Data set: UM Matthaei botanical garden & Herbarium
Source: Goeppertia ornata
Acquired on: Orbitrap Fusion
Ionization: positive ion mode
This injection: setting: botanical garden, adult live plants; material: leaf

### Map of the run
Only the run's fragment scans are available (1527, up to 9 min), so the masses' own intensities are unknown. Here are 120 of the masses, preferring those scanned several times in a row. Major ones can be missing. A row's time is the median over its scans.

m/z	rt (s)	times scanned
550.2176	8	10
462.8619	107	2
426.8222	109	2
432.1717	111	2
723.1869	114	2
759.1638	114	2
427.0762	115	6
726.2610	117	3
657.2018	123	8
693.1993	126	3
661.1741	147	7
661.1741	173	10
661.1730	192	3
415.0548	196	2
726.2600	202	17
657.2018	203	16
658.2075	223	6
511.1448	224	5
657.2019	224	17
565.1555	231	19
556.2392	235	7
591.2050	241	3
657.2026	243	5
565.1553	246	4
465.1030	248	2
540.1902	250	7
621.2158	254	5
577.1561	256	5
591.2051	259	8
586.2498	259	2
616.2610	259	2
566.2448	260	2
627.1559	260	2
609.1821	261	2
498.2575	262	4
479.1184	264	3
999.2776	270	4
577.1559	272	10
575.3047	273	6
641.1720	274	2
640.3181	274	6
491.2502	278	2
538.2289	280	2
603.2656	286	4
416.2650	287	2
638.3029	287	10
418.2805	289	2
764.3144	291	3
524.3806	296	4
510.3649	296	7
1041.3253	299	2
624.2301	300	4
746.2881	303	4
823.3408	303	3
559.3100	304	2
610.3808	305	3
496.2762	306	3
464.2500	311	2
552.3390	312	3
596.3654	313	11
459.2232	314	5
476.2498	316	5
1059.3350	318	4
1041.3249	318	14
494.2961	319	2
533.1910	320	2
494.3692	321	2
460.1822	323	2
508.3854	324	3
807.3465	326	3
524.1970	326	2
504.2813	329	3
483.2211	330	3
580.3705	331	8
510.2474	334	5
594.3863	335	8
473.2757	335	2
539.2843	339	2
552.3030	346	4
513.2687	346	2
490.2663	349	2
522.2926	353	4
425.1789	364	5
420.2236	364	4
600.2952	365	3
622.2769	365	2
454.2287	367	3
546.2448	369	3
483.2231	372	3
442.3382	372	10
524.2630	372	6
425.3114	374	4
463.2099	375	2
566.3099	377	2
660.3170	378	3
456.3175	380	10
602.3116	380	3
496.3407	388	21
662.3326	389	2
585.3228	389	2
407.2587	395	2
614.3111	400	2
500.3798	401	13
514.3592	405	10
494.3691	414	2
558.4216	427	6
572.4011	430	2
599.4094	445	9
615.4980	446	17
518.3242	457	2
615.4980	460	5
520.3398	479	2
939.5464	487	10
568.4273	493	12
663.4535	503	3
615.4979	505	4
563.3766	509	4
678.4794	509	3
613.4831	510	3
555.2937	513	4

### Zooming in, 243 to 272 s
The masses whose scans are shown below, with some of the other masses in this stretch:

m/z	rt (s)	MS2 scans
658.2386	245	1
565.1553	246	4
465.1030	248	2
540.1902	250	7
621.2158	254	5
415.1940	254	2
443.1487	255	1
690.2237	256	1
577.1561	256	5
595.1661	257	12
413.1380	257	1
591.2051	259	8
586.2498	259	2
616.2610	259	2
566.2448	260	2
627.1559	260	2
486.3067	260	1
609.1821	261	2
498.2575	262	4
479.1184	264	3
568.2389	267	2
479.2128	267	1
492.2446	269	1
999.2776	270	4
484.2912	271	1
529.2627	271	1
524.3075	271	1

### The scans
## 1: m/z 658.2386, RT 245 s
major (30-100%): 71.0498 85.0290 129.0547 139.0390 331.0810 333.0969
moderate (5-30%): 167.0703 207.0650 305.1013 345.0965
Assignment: Low-mass fragments fit 139.0390 C7H7O3+, 129.0547 C6H9O3+, 85.0290 C4H5O2+, 71.0498 C4H7O+.

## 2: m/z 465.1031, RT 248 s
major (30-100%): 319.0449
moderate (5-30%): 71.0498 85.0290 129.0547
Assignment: Neutral formula C21H20O12 ([M+H]+); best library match Myricitrin, SMILES CC1OC(Oc2c(-c3cc(O)c(O)c(O)c3)oc3cc(O)cc(O)c3c2=O)C(O)C(O)C1O. Regioisomers cannot be ruled out by MS2.
Peak formulas, by exact mass:
71.0498: C4H7O+
85.0290: C4H5O2+
129.0547: C6H9O3+
319.0449: C15H11O8+

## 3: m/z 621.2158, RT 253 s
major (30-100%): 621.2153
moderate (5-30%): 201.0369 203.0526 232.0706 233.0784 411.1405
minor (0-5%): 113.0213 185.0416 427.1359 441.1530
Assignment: Ion C28H38NaO14+, likely [M+Na]+ of C28H38O14; structure open. Estimated probability 1.00.
Ranked candidates for C28H38O14 [M+Na]+:
COc1cc(C(OC2OC(CO)C(O)C(O)C2O)C(CO)Oc2c(OC)cc(C=CCO)cc2OC)cc(OC)c1O 49%
COc1cc(C(O)C(COC2OC(CO)C(O)C(O)C2O)Oc2c(OC)cc(CC=CO)cc2OC)cc(OC)c1O 10%
COc1cc(C(O)C(COC2C(O)OC(CO)C(O)C2O)Oc2c(OC)cc(C=CCO)cc2OC)cc(OC)c1O 4%
other 37%
Peak formulas, by exact mass:
113.0213: C3H6NaO3+
185.0416: C6H10NaO5+
201.0369: C6H10NaO6+
203.0526: C6H12NaO6+
232.0706: C11H13NaO4+•
233.0784: C11H14NaO4+
441.1530: C22H26NaO8+
621.2153: C28H38NaO14+ precursor

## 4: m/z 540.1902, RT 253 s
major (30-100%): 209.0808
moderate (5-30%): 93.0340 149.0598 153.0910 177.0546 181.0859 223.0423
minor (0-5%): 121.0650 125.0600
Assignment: Tentative formulas, best first: C19H35NNaO15+ 0.52; C25H34NO10S+ 0.39. The first would be C19H35NO15 as [M+Na]+. Under C19H35NNaO15+: fragment formulas: 223.0423 C5H12NaO8+, 209.0808 C11H13O4+, 181.0859 C10H13O3+, 177.0546 C10H9O3+, 153.0910 C9H13O2+, 149.0598 C9H9O2+, 121.0650 C8H9O+, 93.0340 C6H5O+.

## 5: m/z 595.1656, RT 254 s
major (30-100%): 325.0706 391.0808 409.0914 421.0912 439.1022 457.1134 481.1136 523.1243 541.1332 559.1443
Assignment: Composition C27H31O15+; not identified further. Estimated probability 1.00.
Peak formulas, by exact mass:
325.0706: C18H13O6+
457.1134: C23H21O10+
481.1136: C25H21O10+
523.1243: C27H23O11+
541.1332: C27H25O12+
559.1443: C27H27O13+

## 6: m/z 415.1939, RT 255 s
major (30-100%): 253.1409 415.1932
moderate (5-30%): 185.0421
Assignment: Ion C18H32NaO9+, likely [M+Na]+ of C18H32O9; structure open. A better scan would help confirm this. Estimated probability 0.73.
Peak formulas, by exact mass:
185.0421: C6H10NaO5+
253.1409: C12H22NaO4+
415.1932: C18H32NaO9+ precursor

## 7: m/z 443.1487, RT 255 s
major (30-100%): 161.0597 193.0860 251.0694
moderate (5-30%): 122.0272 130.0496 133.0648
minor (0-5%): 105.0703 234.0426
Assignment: Ion C19H27N2O8S+, likely [M+H]+ of C19H26N2O8S; structure open. Estimated probability 0.86.
Ranked candidates for C19H26N2O8S [M+H]+:
N-gamma-glutamyl-S-sinapyl-cysteine, COc1cc(C=CCSCC(NC(=O)CCC(N)C(=O)O)C(=O)O)cc(OC)c1O 27%
other 73%
Peak formulas, by exact mass:
122.0272: C3H8NO2S+
130.0496: C5H8NO3+
133.0648: C9H9O+
161.0597: C10H9O2+
193.0860: C11H13O3+
251.0694: C8H15N2O5S+

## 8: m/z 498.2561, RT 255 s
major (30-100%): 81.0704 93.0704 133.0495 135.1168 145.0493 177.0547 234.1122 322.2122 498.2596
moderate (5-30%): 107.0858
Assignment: Low-mass fragments fit 135.1168 C10H15+, 107.0858 C8H11+, 93.0704 C7H9+, 81.0704 C6H9+. Tentative formulas, best first: C21H40NO12+ 0.19.

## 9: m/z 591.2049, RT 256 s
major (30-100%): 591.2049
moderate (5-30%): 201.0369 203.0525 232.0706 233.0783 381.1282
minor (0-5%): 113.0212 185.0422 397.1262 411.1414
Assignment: Level 3: related to the [M+Na]+ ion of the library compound, COc1ccc(C(OC2OC(CO)C(O)C(O)C2O)C(CO)Oc2ccc(C=CCO)cc2OC)cc1O, with +CH2O (+30.0106 Da). Likely C27H36O13, observed as [M+Na]+. The scaffold is a hypothesis.
Peak formulas, by exact mass:
113.0212: C3H6NaO3+
185.0422: C6H10NaO5+
201.0369: C6H10NaO6+
203.0525: C6H12NaO6+
232.0706: C11H13NaO4+•
411.1414: C21H24NaO7+
591.2049: C27H36NaO13+ precursor

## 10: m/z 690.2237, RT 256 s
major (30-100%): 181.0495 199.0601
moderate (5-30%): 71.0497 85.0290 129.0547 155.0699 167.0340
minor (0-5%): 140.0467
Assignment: Ion C29H40NO18+, likely [M+NH4]+ of C29H36O18; structure open. Estimated probability 0.71.
Peak formulas, by exact mass:
71.0497: C4H7O+
85.0290: C4H5O2+
129.0547: C6H9O3+
155.0699: C8H11O3+
167.0340: C8H7O4+
181.0495: C9H9O4+
199.0601: C9H11O5+

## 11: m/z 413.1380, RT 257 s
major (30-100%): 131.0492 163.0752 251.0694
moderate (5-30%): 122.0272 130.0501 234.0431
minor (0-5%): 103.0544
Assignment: [M+H]+ of C18H24N2O7S; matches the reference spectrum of COc1cc(C=CCNC(CCC(=O)NC(CS)C(=O)O)C(=O)O)ccc1O.
Peak formulas, by exact mass:
103.0544: C8H7+
122.0272: C3H8NO2S+
130.0501: C5H8NO3+
131.0492: C9H7O+
163.0752: C10H11O2+
234.0431: C8H12NO5S+
251.0694: C8H15N2O5S+

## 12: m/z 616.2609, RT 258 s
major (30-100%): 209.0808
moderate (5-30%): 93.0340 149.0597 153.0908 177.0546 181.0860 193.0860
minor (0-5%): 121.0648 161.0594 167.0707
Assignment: Appears at about the same time as scan 3, and the two masses fit one molecule, C28H38O14, as [M+Na]+ there and [M+NH4]+ here. [M+NH4]+ of C28H38O14; a weak lead is COc1cc(C=CCO)cc(OC)c1OC(CO)C(O)c1cc(OC)c(OC2OC(CO)C(O)C(O)C2O)c(OC)c1 or something close to it. Estimated probability 0.52.
Ranked candidates for C28H38O14 [M+NH4]+:
COc1cc(C=CCO)cc(OC)c1OC(CO)C(O)c1cc(OC)c(OC2OC(CO)C(O)C(O)C2O)c(OC)c1 11%
COc1cc(C(O)C(COC2OC(CO)C(O)C(O)C2O)Oc2c(OC)cc(C=CCO)cc2OC)cc(OC)c1O 9%
COc1cc(C(O)C(CO)Oc2c(OC)cc(C=CCOC3OC(CO)C(O)C(O)C3O)cc2OC)cc(OC)c1O 4%
COc1cc(C(O)C(COC2C(O)OC(CO)C(O)C2O)Oc2c(OC)cc(C=CCO)cc2OC)cc(OC)c1O 3%
other 73%
Peak formulas, by exact mass:
93.0340: C6H5O+
121.0648: C8H9O+
149.0597: C9H9O2+
153.0908: C9H13O2+
177.0546: C10H9O3+
181.0860: C10H13O3+
193.0860: C11H13O3+
209.0808: C11H13O4+

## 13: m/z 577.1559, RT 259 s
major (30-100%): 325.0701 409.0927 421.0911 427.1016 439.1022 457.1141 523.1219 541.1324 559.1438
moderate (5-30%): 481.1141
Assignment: Composition C27H29O14+; not identified further. Estimated probability 1.00.
Ranked candidates for C27H30O15 [M+H-H2O]+:
Vicenin 2, O=c1cc(-c2ccc(O)cc2)oc2c(C3OC(CO)C(O)C(O)C3O)c(O)c(C3OC(CO)C(O)C(O)C3O)c(O)c12 20%
O=c1c(-c2ccc(O)cc2)coc2c(C3OC(CO)C(O)C(O)C3O)c(O)c(C3OC(CO)C(O)C(O)C3O)c(O)c12 6%
other 74%
Peak formulas, by exact mass:
325.0701: C18H13O6+
409.0927: C22H17O8+
427.1016: C22H19O9+
439.1022: C23H19O9+
457.1141: C23H21O10+
481.1141: C25H21O10+
559.1438: C27H27O13+

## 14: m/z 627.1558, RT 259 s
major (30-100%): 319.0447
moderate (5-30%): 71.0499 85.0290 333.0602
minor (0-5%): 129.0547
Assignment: myricetin-3-rutinoside, CC1OC(OCC2OC(Oc3c(-c4cc(O)c(O)c(O)c4)oc4cc(O)cc(O)c4c3=O)C(O)C(O)C2O)C(O)C(O)C1O or a close isomer (C27H30O17, [M+H]+). Estimated probability 0.92.
Peak formulas, by exact mass:
71.0499: C4H7O+
85.0290: C4H5O2+
129.0547: C6H9O3+
319.0447: C15H11O8+
333.0602: C16H13O8+

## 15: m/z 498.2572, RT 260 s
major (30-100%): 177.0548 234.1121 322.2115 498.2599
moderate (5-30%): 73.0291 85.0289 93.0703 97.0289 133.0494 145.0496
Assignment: Low-mass fragments fit 97.0289 C5H5O2+, 93.0703 C7H9+, 85.0289 C4H5O2+, 73.0291 C3H5O2+.

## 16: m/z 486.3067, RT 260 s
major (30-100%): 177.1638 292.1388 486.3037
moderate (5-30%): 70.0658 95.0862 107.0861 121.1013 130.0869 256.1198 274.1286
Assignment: Ion formula probably C25H44NO8+. Estimated probability 0.81.
Peak formulas, by exact mass:
70.0658: C4H8N+
95.0862: C7H11+
107.0861: C8H11+
121.1013: C9H13+
130.0869: C6H12NO2+
177.1638: C13H21+
274.1286: C12H20NO6+
292.1388: C12H22NO7+
486.3037: C25H44NO8+ precursor

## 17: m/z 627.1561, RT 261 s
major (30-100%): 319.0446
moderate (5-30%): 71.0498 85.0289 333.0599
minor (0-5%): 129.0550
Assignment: myricetin-3-rutinoside, CC1OC(OCC2OC(Oc3c(-c4cc(O)c(O)c(O)c4)oc4cc(O)cc(O)c4c3=O)C(O)C(O)C2O)C(O)C(O)C1O or a close isomer (C27H30O17, [M+H]+). Estimated probability 0.92. Likely class: Flavonoids.
Peak formulas, by exact mass:
71.0498: C4H7O+
85.0289: C4H5O2+
129.0550: C6H9O3+
319.0446: C15H11O8+
333.0599: C16H13O8+

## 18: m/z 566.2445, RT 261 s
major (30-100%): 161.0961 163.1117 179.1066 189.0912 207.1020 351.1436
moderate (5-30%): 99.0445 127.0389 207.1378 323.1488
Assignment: Ion C24H40NO14+, likely [M+NH4]+ of C24H36O14; structure open. Estimated probability 0.97.
Peak formulas, by exact mass:
99.0445: C5H7O2+
127.0389: C6H7O3+
161.0961: C11H13O+
163.1117: C11H15O+
179.1066: C11H15O2+
189.0912: C12H13O2+
207.1020: C12H15O3+
207.1378: C13H19O2+
323.1488: C17H23O6+

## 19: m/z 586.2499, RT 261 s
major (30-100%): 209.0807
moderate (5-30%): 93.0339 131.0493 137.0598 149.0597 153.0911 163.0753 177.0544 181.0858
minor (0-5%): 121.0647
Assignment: Comes out with scan 9, and the two masses fit one molecule, C27H36O13, as [M+Na]+ there and [M+NH4]+ here. [M+NH4]+ of C27H36O13; a weak lead is Citrusin B, COc1cc(C(O)C(CO)Oc2c(OC)cc(C=CCO)cc2OC)ccc1OC1OC(CO)C(O)C(O)C1O or something close to it. Estimated probability 0.52.
Ranked candidates for C27H36O13 [M+NH4]+:
Citrusin B, COc1cc(C(O)C(CO)Oc2c(OC)cc(C=CCO)cc2OC)ccc1OC1OC(CO)C(O)C(O)C1O 30%
Guaiacylglycerol beta-sinapyl ether 7-O-glucoside, COc1cc(C(OC2OC(CO)C(O)C(O)C2O)C(CO)Oc2c(OC)cc(C=CCO)cc2OC)ccc1O 11%
COc1cc(C(O)C(CO)Oc2c(OC)cc(C=CCOC3OC(CO)C(O)C(O)C3O)cc2OC)ccc1O 3%
other 56%
Peak formulas, by exact mass:
93.0339: C6H5O+
121.0647: C8H9O+
131.0493: C9H7O+
137.0598: C8H9O2+
149.0597: C9H9O2+
153.0911: C9H13O2+
163.0753: C10H11O2+
177.0544: C10H9O3+
181.0858: C10H13O3+
209.0807: C11H13O4+

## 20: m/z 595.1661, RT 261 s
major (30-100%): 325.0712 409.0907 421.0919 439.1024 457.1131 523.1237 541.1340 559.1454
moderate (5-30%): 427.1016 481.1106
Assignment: Composition C27H31O15+; not identified further. Estimated probability 1.00.
Peak formulas, by exact mass:
325.0712: C18H13O6+
427.1016: C22H19O9+
457.1131: C23H21O10+
523.1237: C27H23O11+
541.1340: C27H25O12+
559.1454: C27H27O13+

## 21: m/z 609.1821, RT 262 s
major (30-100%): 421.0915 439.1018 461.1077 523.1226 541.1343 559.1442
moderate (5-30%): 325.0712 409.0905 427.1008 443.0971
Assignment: Ion C28H33O15+, likely [M+H]+ of C28H32O15; structure open. Estimated probability 0.97.
Peak formulas, by exact mass:
325.0712: C18H13O6+
443.0971: C22H19O10+
461.1077: C22H21O11+
523.1226: C27H23O11+
541.1343: C27H25O12+
559.1442: C27H27O13+

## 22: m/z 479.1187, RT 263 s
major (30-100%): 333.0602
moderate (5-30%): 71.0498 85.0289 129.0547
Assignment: Level 3: related to the [M+H]+ ion of Iriflophenone 2-O-alpha-rhamnoside, CC1OC(Oc2cc(O)cc(O)c2C(=O)c2ccc(O)cc2)C(O)C(O)C1O, with +C3H2O3 (+86.0004 Da). That gives C22H22O12 ([M+H]+). The formula is firmer than the structure.
Peak formulas, by exact mass:
71.0498: C4H7O+
85.0289: C4H5O2+
129.0547: C6H9O3+
333.0602: C16H13O8+

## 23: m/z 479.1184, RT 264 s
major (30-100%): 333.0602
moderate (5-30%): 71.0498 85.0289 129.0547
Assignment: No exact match. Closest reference: Iriflophenone 2-O-alpha-rhamnoside, CC1OC(Oc2cc(O)cc(O)c2C(=O)c2ccc(O)cc2)C(O)C(O)C1O ([M+H]+ 393.1180), shifted by +86.0004 (+C3H2O3). Likely C22H22O12, observed as [M+H]+. Treat the relationship as a lead only.
Peak formulas, by exact mass:
71.0498: C4H7O+
85.0289: C4H5O2+
129.0547: C6H9O3+
333.0602: C16H13O8+

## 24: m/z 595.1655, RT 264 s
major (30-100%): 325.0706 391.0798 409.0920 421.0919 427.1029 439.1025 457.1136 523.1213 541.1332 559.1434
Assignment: Composition C27H31O15+; not identified further.

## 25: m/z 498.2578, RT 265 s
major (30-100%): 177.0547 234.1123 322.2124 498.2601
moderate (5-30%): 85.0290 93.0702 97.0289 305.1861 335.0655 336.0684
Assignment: Low-mass fragments fit 97.0289 C5H5O2+, 93.0702 C7H9+, 85.0290 C4H5O2+. Tentative formulas, best first: C25H37N3NaO6+ 0.14. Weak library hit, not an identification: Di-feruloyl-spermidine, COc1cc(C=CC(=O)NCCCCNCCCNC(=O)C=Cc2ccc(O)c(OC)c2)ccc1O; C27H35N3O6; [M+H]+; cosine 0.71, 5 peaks.

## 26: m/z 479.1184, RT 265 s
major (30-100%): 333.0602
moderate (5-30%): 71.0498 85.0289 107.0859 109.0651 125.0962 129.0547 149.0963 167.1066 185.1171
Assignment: Composition C22H23O12+; not identified further. Estimated probability 1.00.
Peak formulas, by exact mass:
71.0498: C4H7O+
85.0289: C4H5O2+
107.0859: C8H11+
109.0651: C7H9O+
125.0962: C8H13O+
129.0547: C6H9O3+
149.0963: C10H13O+
167.1066: C10H15O2+
185.1171: C10H17O3+
333.0602: C16H13O8+

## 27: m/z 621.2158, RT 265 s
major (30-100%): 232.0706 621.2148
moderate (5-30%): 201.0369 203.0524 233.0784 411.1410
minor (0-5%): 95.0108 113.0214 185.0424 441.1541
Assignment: Elutes with scan 12, and together they fit one molecule, C28H38O14, as [M+NH4]+ there and [M+Na]+ here. So this ion is probably C28H38NaO14+.
Ranked candidates for C28H38O14 [M+Na]+:
COc1cc(C(OC2OC(CO)C(O)C(O)C2O)C(CO)Oc2c(OC)cc(C=CCO)cc2OC)cc(OC)c1O 49%
COc1cc(C(O)C(COC2OC(CO)C(O)C(O)C2O)Oc2c(OC)cc(CC=CO)cc2OC)cc(OC)c1O 10%
COc1cc(C(O)C(COC2C(O)OC(CO)C(O)C2O)Oc2c(OC)cc(C=CCO)cc2OC)cc(OC)c1O 4%
other 37%
Peak formulas, by exact mass:
113.0214: C3H6NaO3+
185.0424: C6H10NaO5+
201.0369: C6H10NaO6+
203.0524: C6H12NaO6+
232.0706: C11H13NaO4+•
233.0784: C11H14NaO4+
411.1410: C21H24NaO7+
441.1541: C22H26NaO8+
621.2148: C28H38NaO14+ precursor

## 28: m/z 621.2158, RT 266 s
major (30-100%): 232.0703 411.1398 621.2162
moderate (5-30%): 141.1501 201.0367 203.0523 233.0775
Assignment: Elutes with scan 12, and together they fit one molecule, C28H38O14, as [M+NH4]+ there and [M+Na]+ here. That would make the ion C28H38NaO14+.
Ranked candidates for C28H38O14 [M+Na]+:
COc1cc(C(OC2OC(CO)C(O)C(O)C2O)C(CO)Oc2c(OC)cc(C=CCO)cc2OC)cc(OC)c1O 49%
COc1cc(C(O)C(COC2OC(CO)C(O)C(O)C2O)Oc2c(OC)cc(CC=CO)cc2OC)cc(OC)c1O 10%
COc1cc(C(O)C(COC2C(O)OC(CO)C(O)C2O)Oc2c(OC)cc(C=CCO)cc2OC)cc(OC)c1O 4%
other 37%
Peak formulas, by exact mass:
201.0367: C6H10NaO6+
203.0523: C6H12NaO6+
232.0703: C11H13NaO4+•
621.2162: C28H38NaO14+ precursor

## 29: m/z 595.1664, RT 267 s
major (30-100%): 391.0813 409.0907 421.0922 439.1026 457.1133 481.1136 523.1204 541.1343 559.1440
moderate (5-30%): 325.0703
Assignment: Composition C27H31O15+; not identified further.

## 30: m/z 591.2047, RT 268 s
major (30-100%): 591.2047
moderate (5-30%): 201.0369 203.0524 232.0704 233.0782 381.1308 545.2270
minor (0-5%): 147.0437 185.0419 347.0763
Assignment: Comes out with scan 19, and the two masses fit one molecule, C27H36O13, as [M+NH4]+ there and [M+Na]+ here. That would make the ion C27H36NaO13+.
Ranked candidates for C27H36O13 [M+Na]+:
Guaiacylglycerol beta-sinapyl ether 7-O-glucoside, COc1cc(C(OC2OC(CO)C(O)C(O)C2O)C(CO)Oc2c(OC)cc(C=CCO)cc2OC)ccc1O 46%
COc1cc(C=CCO)ccc1OC(CO)C(OC1OC(CO)C(O)C(O)C1O)c1cc(OC)c(O)c(OC)c1 13%
Citrusin B, COc1cc(C(O)C(CO)Oc2c(OC)cc(C=CCO)cc2OC)ccc1OC1OC(CO)C(O)C(O)C1O 6%
other 35%
Peak formulas, by exact mass:
147.0437: C9H7O2+
185.0419: C6H10NaO5+
201.0369: C6H10NaO6+
203.0524: C6H12NaO6+
232.0704: C11H13NaO4+•
233.0782: C11H14NaO4+
347.0763: C17H15O8+
381.1308: C20H22NaO6+
591.2047: C27H36NaO13+ precursor

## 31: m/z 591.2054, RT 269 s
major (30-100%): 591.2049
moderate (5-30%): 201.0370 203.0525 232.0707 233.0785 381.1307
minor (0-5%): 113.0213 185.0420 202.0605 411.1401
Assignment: Appears at about the same time as scan 19, and together they fit one molecule, C27H36O13, as [M+NH4]+ there and [M+Na]+ here. The ion is then C27H36NaO13+.
Ranked candidates for C27H36O13 [M+Na]+:
Guaiacylglycerol beta-sinapyl ether 7-O-glucoside, COc1cc(C(OC2OC(CO)C(O)C(O)C2O)C(CO)Oc2c(OC)cc(C=CCO)cc2OC)ccc1O 46%
COc1cc(C=CCO)ccc1OC(CO)C(OC1OC(CO)C(O)C(O)C1O)c1cc(OC)c(O)c(OC)c1 13%
Citrusin B, COc1cc(C(O)C(CO)Oc2c(OC)cc(C=CCO)cc2OC)ccc1OC1OC(CO)C(O)C(O)C1O 6%
other 35%
Peak formulas, by exact mass:
113.0213: C3H6NaO3+
185.0420: C6H10NaO5+
201.0370: C6H10NaO6+
203.0525: C6H12NaO6+
232.0707: C11H13NaO4+•
233.0785: C11H14NaO4+
381.1307: C20H22NaO6+
591.2049: C27H36NaO13+ precursor

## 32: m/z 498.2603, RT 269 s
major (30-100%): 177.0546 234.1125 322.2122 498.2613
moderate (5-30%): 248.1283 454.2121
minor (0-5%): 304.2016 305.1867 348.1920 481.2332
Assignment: Formula C27H35N3O6, ion [M+H]+. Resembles Di-feruloyl-spermidine (COc1cc(C=CC(=O)NCCCCNCCCNC(=O)C=Cc2ccc(O)c(OC)c2)ccc1O) but not peak for peak; possibly an isomer.
Peak formulas, by exact mass:
177.0546: C10H9O3+
234.1125: C13H16NO3+
305.1867: C17H25N2O3+
322.2122: C17H28N3O3+
498.2613: C27H36N3O6+ precursor

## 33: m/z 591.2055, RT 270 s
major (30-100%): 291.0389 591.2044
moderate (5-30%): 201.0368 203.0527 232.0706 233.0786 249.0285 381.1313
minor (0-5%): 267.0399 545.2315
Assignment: Elutes with scan 19, and the two masses fit one molecule, C27H36O13, as [M+NH4]+ there and [M+Na]+ here. So this ion is probably C27H36NaO13+.
Peak formulas, by exact mass:
201.0368: C6H10NaO6+
203.0527: C6H12NaO6+
232.0706: C11H13NaO4+•
233.0786: C11H14NaO4+
381.1313: C20H22NaO6+
591.2044: C27H36NaO13+ precursor

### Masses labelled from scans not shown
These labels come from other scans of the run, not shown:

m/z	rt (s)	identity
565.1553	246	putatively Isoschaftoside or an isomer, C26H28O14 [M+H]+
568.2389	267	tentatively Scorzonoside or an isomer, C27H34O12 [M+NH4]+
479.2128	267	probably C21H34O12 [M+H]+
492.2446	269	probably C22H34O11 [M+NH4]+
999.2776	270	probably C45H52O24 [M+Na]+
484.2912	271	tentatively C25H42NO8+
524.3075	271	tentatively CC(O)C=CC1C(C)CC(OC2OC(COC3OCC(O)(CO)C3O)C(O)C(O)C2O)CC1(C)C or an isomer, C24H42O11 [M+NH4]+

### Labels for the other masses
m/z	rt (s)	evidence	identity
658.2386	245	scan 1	no label
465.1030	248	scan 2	putatively Myricitrin or an isomer, C21H20O12 [M+H]+
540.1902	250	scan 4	no label
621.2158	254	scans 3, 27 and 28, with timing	probably [M+Na]+ of the molecule that gives 616.2610 (C28H38O14)
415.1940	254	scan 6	probably C18H32O9 [M+Na]+
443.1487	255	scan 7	probably C19H26N2O8S [M+H]+
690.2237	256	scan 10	probably C29H36O18 [M+NH4]+
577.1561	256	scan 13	C27H29O14+
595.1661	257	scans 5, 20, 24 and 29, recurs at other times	C27H31O15+ (perhaps background, or a peak's tail)
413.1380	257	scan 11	putatively COc1cc(C=CCNC(CCC(=O)NC(CS)C(=O)O)C(=O)O)ccc1O, C18H24N2O7S [M+H]+
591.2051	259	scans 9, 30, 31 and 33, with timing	probably [M+Na]+ of the molecule that gives 586.2498 (tentatively Citrusin B or an isomer)
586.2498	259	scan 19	tentatively Citrusin B or an isomer, C27H36O13 [M+NH4]+
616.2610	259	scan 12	tentatively COc1cc(C=CCO)cc(OC)c1OC(CO)C(O)c1cc(OC)c(OC2OC(CO)C(O)C(O)C2O)c(OC)c1 or an isomer, C28H38O14 [M+NH4]+
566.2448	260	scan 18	probably C24H36O14 [M+NH4]+
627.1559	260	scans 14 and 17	myricetin-3-rutinoside or an isomer, C27H30O17 [M+H]+
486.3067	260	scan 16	tentatively C25H44NO8+
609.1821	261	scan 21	probably C28H32O15 [M+H]+
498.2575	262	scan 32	tentatively Di-feruloyl-spermidine or an isomer, C27H35N3O6 [M+H]+
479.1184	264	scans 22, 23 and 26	probably C22H22O12 [M+H]+
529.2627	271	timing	probably [M+Na]+ of the molecule that gives 524.3075 (C24H42O11)

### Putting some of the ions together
- At 259 s, 2 masses probably come from one molecule, tentatively Citrusin B or an isomer (C27H36O13): 586.2498 [M+NH4]+ and 591.2051 [M+Na]+.
- At 259 s, 2 masses probably come from one molecule, tentatively COc1cc(C=CCO)cc(OC)c1OC(CO)C(O)c1cc(OC)c(OC2OC(CO)C(O)C(O)C2O)c(OC)c1 or an isomer (C28H38O14): 616.2610 [M+NH4]+ and 621.2158 [M+Na]+.
- At 271 s, 2 masses probably come from one molecule, tentatively CC(O)C=CC1C(C)CC(OC2OC(COC3OCC(O)(CO)C3O)C(O)C(O)C2O)CC1(C)C or an isomer (C24H42O11): 524.3075 [M+NH4]+ and 529.2627 [M+Na]+.